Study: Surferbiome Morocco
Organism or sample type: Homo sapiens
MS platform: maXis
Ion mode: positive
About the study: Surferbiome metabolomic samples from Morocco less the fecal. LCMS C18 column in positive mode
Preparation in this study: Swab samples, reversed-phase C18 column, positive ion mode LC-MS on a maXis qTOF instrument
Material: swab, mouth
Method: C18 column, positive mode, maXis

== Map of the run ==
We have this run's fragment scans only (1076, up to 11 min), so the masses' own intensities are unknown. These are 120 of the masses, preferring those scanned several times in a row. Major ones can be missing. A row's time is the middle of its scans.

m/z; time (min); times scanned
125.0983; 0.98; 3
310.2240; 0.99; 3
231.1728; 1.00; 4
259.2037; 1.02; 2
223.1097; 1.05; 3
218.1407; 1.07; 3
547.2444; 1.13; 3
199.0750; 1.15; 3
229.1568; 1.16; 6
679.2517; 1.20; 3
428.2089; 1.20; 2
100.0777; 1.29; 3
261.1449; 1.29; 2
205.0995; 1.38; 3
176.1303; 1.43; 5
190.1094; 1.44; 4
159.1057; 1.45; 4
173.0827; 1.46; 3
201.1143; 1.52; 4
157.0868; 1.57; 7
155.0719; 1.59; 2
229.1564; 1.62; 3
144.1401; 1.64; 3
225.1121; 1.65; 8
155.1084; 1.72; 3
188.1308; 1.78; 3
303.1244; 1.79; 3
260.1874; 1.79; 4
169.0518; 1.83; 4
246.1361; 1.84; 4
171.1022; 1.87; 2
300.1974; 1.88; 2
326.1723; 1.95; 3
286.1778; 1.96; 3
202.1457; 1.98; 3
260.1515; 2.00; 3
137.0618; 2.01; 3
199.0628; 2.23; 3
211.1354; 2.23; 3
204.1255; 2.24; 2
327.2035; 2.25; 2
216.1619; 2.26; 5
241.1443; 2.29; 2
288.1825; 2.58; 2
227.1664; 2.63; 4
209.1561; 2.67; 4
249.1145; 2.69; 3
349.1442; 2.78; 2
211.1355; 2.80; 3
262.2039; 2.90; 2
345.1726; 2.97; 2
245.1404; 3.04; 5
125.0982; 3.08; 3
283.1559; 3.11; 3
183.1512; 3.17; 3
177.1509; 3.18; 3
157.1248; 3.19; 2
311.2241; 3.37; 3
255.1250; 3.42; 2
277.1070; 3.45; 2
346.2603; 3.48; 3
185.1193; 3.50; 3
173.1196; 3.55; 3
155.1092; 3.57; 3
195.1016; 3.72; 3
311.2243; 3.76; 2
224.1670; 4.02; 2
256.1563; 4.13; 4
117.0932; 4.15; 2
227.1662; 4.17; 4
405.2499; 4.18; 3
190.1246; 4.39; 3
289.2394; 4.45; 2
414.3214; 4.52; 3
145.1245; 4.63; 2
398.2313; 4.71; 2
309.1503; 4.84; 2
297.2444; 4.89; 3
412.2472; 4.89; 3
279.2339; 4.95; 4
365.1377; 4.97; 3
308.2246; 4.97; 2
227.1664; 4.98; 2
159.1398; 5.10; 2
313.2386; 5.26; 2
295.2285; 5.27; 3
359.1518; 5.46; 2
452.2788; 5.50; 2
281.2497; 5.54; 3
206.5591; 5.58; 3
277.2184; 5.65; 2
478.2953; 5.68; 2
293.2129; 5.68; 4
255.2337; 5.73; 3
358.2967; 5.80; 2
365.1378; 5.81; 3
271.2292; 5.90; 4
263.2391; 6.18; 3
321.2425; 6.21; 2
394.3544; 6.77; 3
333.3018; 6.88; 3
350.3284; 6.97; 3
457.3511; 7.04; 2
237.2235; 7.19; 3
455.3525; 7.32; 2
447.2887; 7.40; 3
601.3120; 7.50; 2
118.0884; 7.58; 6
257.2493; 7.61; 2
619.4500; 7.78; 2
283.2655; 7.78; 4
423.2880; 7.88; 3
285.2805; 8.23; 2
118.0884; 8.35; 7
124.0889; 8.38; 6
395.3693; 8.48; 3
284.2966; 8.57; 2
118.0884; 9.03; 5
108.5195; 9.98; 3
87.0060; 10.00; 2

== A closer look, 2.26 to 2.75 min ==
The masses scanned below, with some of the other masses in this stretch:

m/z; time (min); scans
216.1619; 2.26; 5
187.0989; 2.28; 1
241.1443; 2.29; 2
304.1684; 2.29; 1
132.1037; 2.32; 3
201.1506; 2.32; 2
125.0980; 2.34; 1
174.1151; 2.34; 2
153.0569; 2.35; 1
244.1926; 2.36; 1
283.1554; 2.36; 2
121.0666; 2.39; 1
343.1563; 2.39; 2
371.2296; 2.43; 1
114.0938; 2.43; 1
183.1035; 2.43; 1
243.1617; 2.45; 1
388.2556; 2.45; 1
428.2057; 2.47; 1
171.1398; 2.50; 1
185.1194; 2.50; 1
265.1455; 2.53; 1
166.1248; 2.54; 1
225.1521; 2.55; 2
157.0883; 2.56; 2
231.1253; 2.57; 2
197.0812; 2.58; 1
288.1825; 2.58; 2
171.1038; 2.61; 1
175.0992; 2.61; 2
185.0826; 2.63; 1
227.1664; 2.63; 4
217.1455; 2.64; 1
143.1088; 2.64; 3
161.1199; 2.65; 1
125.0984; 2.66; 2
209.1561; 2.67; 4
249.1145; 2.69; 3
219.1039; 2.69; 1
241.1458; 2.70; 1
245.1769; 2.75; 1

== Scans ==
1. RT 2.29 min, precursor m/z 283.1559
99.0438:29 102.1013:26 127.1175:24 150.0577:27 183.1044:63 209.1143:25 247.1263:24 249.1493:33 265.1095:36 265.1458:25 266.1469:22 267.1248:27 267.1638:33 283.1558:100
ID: Ion formula probably C15H23O5+.

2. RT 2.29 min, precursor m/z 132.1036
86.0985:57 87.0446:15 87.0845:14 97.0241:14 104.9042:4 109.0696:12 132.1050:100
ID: Losses from the precursor: C2H7N to 87.0446, CH2O2 to 86.0985. Small ions: 87.0446 C4H7O2+, 86.0985 C5H12N+. Often a marker: 86.0985 (leucine or isoleucine immonium); isomers are possible. Formula candidates: C6H14NO2+, score 0.38.

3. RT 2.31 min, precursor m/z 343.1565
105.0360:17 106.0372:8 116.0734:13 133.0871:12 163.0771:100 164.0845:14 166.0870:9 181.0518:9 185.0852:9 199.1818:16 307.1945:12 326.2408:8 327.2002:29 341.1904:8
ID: Likely Di(propylene glycol) dibenzoate, CC(COCC(C)OC(=O)c1ccccc1)OC(=O)c1ccccc1 or a close isomer (C20H22O5, [M+H]+).
Structure candidates for C20H22O5 [M+H]+, most likely first:
- Di(propylene glycol) dibenzoate, CC(COCC(C)OC(=O)c1ccccc1)OC(=O)c1ccccc1 0.43
- 3-(3-benzoyloxypropoxy)propyl benzoate, O=C(OCCCOCCCOC(=O)c1ccccc1)c1ccccc1 0.07
- 2-(2-benzoyloxypropoxy)propyl benzoate, CC(COC(=O)c1ccccc1)OCC(C)OC(=O)c1ccccc1 0.04
- other 0.46
Peaks:
- 181.0518 C9H9O4+
- 163.0771 C10H11O2+
- 105.0360 C7H5O+

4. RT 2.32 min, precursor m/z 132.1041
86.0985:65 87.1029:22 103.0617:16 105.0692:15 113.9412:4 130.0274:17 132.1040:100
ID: Ion formula probably C6H14NO2+.

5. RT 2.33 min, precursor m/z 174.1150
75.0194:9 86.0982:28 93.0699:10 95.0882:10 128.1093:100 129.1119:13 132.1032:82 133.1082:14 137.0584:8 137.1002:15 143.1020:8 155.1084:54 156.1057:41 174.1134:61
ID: Ion C8H16NO3+, likely [M+H]+ of C8H15NO3; structure open.
Structure candidates for C8H15NO3 [M+H]+, most likely first:
- N-acetyl-l-leucine, CC(=O)NC(CC(C)C)C(=O)O 0.12
- N-Acetyl-allo-isoleucine, CCC(C)C(NC(C)=O)C(=O)O 0.07
- N-acetyl-d-norleucine, CCCCC(NC(C)=O)C(=O)O 0.04
- other 0.77
Peaks:
- 174.1134 C8H16NO3+ (precursor)
- 132.1032 C6H14NO2+ (C2H2O lost)
- 128.1093 C7H14NO+ (CH2O2 lost)
- 93.0699 C7H9+
- 86.0982 C5H12N+ (C3H4O3 lost)

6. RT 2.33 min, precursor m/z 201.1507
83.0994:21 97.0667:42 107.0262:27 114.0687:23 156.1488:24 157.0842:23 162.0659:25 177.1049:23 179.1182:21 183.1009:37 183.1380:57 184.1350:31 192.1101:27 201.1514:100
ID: Ion formula probably C11H21O3+. This scan alone may not settle the call. Some main peaks are unassigned, so the spectrum may be mixed.

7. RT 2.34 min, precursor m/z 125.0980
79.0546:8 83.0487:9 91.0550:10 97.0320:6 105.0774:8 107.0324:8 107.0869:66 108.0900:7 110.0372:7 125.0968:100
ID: Ion formula probably C8H13O+.
Peaks:
- 125.0968 C8H13O+ (precursor)
- 107.0869 C8H11+ (H2O lost)
- 91.0550 C7H7+
- 83.0487 C5H7O+ (C3H6 lost)
- 79.0546 C6H7+ (C2H6O lost)

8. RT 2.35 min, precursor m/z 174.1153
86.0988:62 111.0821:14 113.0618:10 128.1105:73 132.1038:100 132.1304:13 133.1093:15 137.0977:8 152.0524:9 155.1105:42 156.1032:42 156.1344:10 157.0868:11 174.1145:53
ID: Ion C8H16NO3+, likely [M+H]+ of C8H15NO3; structure open.
Structure candidates for C8H15NO3 [M+H]+, most likely first:
- N-acetyl-l-leucine, CC(=O)NC(CC(C)C)C(=O)O 0.09
- N-acetyl-d-norleucine, CCCCC(NC(C)=O)C(=O)O 0.03
- N-Acetyl-allo-isoleucine, CCC(C)C(NC(C)=O)C(=O)O 0.03
- other 0.85
Peaks:
- 174.1145 C8H16NO3+ (precursor)
- 157.0868 C8H13O3+ (NH3 lost)
- 156.1032 C8H14NO2+ (H2O lost)
- 132.1038 C6H14NO2+ (C2H2O lost)
- 113.0618 C6H9O2+ (C2H7NO lost)
- 111.0821 C7H11O+ (CH5NO2 lost)
- 86.0988 C5H12N+ (C3H4O3 lost)

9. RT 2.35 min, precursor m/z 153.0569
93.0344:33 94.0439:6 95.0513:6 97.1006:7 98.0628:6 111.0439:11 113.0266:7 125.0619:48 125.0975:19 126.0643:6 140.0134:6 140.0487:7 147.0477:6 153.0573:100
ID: Ion C8H9O3+, likely [M+H]+ of C8H8O3; structure open.
Peaks:
- 153.0573 C8H9O3+ (precursor)
- 125.0619 C7H9O2+ (CO lost)
- 111.0439 C6H7O2+ (C2H2O lost)
- 95.0513 C6H7O+ (C2H2O2 lost)
- 93.0344 C6H5O+ (C2H4O2 lost)

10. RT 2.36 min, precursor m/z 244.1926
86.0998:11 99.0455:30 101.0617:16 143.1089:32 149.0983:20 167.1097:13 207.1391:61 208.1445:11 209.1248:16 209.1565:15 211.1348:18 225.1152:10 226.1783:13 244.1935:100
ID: Ion formula probably C13H26NO3+.

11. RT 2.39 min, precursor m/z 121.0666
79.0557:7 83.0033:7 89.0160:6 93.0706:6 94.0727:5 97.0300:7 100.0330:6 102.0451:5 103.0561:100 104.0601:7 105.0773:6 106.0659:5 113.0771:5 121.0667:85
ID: Losses from the precursor: H2O to 103.0561. Formula candidates: C8H9O+, score 0.85. Top candidate: [M+H]+ of C8H8O. If C8H9O+: fragment formulas: 103.0561 C8H7+, 93.0706 C7H9+, 79.0557 C6H7+. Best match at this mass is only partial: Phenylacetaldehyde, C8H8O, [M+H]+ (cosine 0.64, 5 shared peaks).

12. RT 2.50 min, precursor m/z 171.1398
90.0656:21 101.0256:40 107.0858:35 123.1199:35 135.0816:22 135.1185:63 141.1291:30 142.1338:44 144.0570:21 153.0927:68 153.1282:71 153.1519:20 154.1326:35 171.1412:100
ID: Ion C10H19O2+, likely [M+H]+ of C10H18O2; structure open.

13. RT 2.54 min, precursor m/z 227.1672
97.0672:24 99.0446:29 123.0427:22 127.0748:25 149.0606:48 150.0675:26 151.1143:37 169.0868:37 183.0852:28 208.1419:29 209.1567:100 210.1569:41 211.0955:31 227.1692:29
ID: Losses from the precursor: H2O to 209.1567. Small ions: 97.0672 C6H9O+.

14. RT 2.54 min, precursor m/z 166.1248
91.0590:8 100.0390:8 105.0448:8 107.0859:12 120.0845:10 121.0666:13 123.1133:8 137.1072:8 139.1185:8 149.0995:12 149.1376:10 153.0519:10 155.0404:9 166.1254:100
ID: Ion formula probably C10H16NO+.

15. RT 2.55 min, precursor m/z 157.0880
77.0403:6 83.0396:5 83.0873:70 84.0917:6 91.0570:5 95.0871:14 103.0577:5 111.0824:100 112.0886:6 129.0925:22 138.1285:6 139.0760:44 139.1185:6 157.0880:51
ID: Composition C8H13O3+; not identified further.
Peaks:
- 157.0880 C8H13O3+ (precursor)
- 139.0760 C8H11O2+ (H2O lost)
- 129.0925 C7H13O2+ (CO lost)
- 111.0824 C7H11O+ (CH2O2 lost)
- 95.0871 C7H11+ (CH2O3 lost)
- 83.0873 C6H11+ (C2H2O3 lost)
- 77.0403 C6H5+

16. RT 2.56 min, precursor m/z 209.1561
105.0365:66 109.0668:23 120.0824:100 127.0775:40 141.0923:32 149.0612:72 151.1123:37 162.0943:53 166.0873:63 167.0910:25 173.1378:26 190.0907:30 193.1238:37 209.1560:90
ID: Losses from the precursor: C5H8 to 141.0923.

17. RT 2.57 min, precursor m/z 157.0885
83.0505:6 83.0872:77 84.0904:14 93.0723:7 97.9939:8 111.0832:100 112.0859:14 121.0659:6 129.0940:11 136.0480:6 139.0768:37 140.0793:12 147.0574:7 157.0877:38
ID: Composition C8H13O3+; not identified further. This scan alone may not settle the call.

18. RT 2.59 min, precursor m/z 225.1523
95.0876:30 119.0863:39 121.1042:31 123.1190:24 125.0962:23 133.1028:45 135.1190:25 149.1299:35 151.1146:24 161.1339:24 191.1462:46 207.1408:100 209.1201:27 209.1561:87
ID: Losses from the precursor: H2O to 207.1408. Formula candidates: C13H21O3+, score 0.63. If C13H21O3+: fragments: 209.1201 C12H17O3+, 207.1408 C13H19O2+, 161.1339 C12H17+, 151.1146 C10H15O+, 135.1190 C10H15+, 133.1028 C10H13+, 125.0962 C8H13O+, 123.1190 C9H15+, 119.0863 C9H11+, 95.0876 C7H11+.

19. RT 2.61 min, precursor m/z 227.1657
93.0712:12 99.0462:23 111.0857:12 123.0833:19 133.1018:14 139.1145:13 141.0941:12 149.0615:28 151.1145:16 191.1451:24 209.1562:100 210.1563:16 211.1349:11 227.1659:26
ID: Composition C13H23O3+; not identified further.
Peaks:
- 227.1659 C13H23O3+ (precursor)
- 211.1349 C12H19O3+ (CH4 lost)
- 209.1562 C13H21O2+ (H2O lost)
- 191.1451 C13H19O+ (2 H2O lost)
- 151.1145 C10H15O+ (C3H8O2 lost)
- 139.1145 C9H15O+ (C4H8O2 lost)
- 133.1018 C10H13+
- 99.0462 C5H7O2+
- 93.0712 C7H9+

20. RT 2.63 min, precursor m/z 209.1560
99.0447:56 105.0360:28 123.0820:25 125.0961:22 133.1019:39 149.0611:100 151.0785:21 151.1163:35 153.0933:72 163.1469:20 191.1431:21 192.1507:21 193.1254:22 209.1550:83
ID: Ion formula probably C13H21O2+.

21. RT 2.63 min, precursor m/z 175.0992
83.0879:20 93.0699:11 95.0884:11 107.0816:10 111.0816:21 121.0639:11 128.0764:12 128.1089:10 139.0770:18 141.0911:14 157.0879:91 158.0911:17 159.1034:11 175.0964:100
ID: Ion C8H15O4+, likely [M+H]+ of C8H14O4; structure open.
Peaks:
- 175.0964 C8H15O4+ (precursor)
- 157.0879 C8H13O3+ (H2O lost)
- 139.0770 C8H11O2+ (2 H2O lost)
- 111.0816 C7H11O+ (CH2O2 + H2O lost)
- 93.0699 C7H9+
- 83.0879 C6H11+ (C2H4O4 lost)

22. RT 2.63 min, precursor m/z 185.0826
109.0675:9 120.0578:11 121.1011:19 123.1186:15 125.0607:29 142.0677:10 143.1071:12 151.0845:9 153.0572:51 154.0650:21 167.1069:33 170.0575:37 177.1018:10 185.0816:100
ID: Ion formula probably C9H13O4+.

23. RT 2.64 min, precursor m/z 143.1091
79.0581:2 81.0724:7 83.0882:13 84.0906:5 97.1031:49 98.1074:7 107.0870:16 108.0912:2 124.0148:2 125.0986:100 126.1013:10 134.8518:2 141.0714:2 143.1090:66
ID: Ion C8H15O2+, likely [M+H]+ of C8H14O2; structure open. This scan alone may not settle the call.
Structure candidates for C8H14O2 [M+H]+, most likely first:
- CCCC1CCCC(=O)O1 0.34
- gamma-Octanolactone, CCCCC1CCC(=O)O1 0.11
- other 0.55
Peaks:
- 143.1090 C8H15O2+ (precursor)
- 125.0986 C8H13O+ (H2O lost)
- 107.0870 C8H11+ (2 H2O lost)
- 97.1031 C7H13+ (CH2O2 lost)

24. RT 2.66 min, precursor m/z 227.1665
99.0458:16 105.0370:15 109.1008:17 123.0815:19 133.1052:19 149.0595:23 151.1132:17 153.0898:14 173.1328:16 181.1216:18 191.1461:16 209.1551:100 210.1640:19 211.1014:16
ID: Ion formula probably C13H23O3+.
Peaks:
- 209.1551 C13H21O2+ (H2O lost)
- 191.1461 C13H19O+ (2 H2O lost)
- 173.1328 C13H17+ (3 H2O lost)
- 151.1132 C10H15O+ (C3H8O2 lost)
- 123.0815 C8H11O+
- 109.1008 C8H13+
- 99.0458 C5H7O2+

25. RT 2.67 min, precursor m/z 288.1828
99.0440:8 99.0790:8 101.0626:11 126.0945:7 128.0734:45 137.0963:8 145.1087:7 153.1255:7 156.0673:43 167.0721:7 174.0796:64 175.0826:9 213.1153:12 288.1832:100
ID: Ion formula probably C14H26NO5+. This scan alone may not settle the call.

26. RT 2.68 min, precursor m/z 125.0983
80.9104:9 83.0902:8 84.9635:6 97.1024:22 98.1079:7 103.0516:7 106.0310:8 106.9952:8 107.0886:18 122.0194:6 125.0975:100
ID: Composition C8H13O+; not identified further. This scan alone may not settle the call.

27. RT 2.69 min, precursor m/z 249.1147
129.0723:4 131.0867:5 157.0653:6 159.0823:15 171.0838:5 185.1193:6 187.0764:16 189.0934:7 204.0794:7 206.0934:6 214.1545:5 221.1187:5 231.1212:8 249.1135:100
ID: Ion formula probably C14H17O4+.
Peaks:
- 249.1135 C14H17O4+ (precursor)
- 221.1187 C13H17O3+ (CO lost)
- 189.0934 C12H13O2+ (C2H4O2 lost)
- 187.0764 C12H11O2+ (C2H6O2 lost)
- 159.0823 C11H11O+ (C3H6O3 lost)
- 157.0653 C11H9O+ (C3H8O3 lost)
- 131.0867 C10H11+
- 129.0723 C10H9+

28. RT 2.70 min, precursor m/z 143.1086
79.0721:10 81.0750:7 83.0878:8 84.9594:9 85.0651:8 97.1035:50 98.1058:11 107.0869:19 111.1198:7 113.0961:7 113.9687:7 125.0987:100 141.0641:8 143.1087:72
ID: Ion C8H15O2+, likely [M+H]+ of C8H14O2; structure open.
Structure candidates for C8H14O2 [M+H]+, most likely first:
- CCCC1CCCC(=O)O1 0.20
- gamma-Octanolactone, CCCCC1CCC(=O)O1 0.12
- other 0.68
Peaks:
- 143.1087 C8H15O2+ (precursor)
- 125.0987 C8H13O+ (H2O lost)
- 113.0961 C7H13O+ (CH2O lost)
- 107.0869 C8H11+ (2 H2O lost)
- 97.1035 C7H13+ (CH2O2 lost)
- 85.0651 C5H9O+ (C3H6O lost)
- 83.0878 C6H11+ (C2H4O2 lost)

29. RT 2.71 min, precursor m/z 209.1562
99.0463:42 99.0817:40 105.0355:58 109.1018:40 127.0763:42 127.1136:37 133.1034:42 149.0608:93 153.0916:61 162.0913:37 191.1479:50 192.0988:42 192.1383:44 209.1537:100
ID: Ion formula probably C13H21O2+.

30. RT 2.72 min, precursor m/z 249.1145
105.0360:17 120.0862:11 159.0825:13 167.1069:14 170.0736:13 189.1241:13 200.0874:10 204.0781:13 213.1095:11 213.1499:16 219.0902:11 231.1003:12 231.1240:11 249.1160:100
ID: Ion formula probably C14H17O4+.

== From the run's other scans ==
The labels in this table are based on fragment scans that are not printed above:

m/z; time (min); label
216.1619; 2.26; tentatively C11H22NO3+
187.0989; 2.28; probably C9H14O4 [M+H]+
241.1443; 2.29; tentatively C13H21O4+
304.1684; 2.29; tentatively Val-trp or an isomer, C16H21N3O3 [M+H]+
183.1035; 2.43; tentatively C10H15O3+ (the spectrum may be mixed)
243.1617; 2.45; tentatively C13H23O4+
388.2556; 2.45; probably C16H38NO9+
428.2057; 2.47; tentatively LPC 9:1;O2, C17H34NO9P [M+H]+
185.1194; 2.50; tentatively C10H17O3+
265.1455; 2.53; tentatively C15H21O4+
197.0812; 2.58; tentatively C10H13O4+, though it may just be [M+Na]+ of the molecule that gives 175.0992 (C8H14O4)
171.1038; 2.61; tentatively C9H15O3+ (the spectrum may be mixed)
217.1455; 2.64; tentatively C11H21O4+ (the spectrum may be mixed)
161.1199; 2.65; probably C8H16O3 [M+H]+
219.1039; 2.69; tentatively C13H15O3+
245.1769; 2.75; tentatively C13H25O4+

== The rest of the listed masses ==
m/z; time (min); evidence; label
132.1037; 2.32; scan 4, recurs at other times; tentatively C6H14NO2+ (perhaps background, or a peak's tail)
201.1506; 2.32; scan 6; tentatively C11H21O3+ (the spectrum may be mixed)
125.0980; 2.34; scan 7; tentatively C8H13O+
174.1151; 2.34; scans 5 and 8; probably C8H15NO3 [M+H]+
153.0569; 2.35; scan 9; probably C8H8O3 [M+H]+
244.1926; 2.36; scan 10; tentatively C13H26NO3+
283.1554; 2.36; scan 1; tentatively C15H23O5+
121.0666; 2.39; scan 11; unknown
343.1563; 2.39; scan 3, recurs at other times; likely Di(propylene glycol) dibenzoate or an isomer, C20H22O5 [M+H]+, usually a lab contaminant (perhaps background, or a peak's tail)
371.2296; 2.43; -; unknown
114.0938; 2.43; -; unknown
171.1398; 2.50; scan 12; probably C10H18O2 [M+H]+
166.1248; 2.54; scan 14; tentatively C10H16NO+
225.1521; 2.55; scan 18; unknown
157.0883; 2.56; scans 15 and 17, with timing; probably [M+H-H2O]+ of the molecule that gives 175.0992 (C8H14O4)
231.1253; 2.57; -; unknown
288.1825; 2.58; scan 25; tentatively C14H26NO5+
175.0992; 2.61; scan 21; probably C8H14O4 [M+H]+
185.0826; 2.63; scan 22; tentatively C9H13O4+
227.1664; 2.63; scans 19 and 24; C13H23O3+
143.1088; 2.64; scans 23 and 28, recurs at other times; probably C8H14O2 [M+H]+ (perhaps background, or a peak's tail)
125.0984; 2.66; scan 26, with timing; probably [M+H-2H2O]+ of the molecule that gives 161.1199 (C8H16O3)
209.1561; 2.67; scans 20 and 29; tentatively C13H21O2+
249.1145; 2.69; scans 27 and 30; tentatively C14H17O4+
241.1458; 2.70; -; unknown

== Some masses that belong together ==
- At 2.61 min, 2 masses probably come from one molecule, C8H14O4: 175.0992 [M+H]+ and 157.0883 [M+H-H2O]+.
- At 2.65 min, 2 masses probably come from one molecule, C8H16O3: 161.1199 [M+H]+ and 125.0984 [M+H-2H2O]+.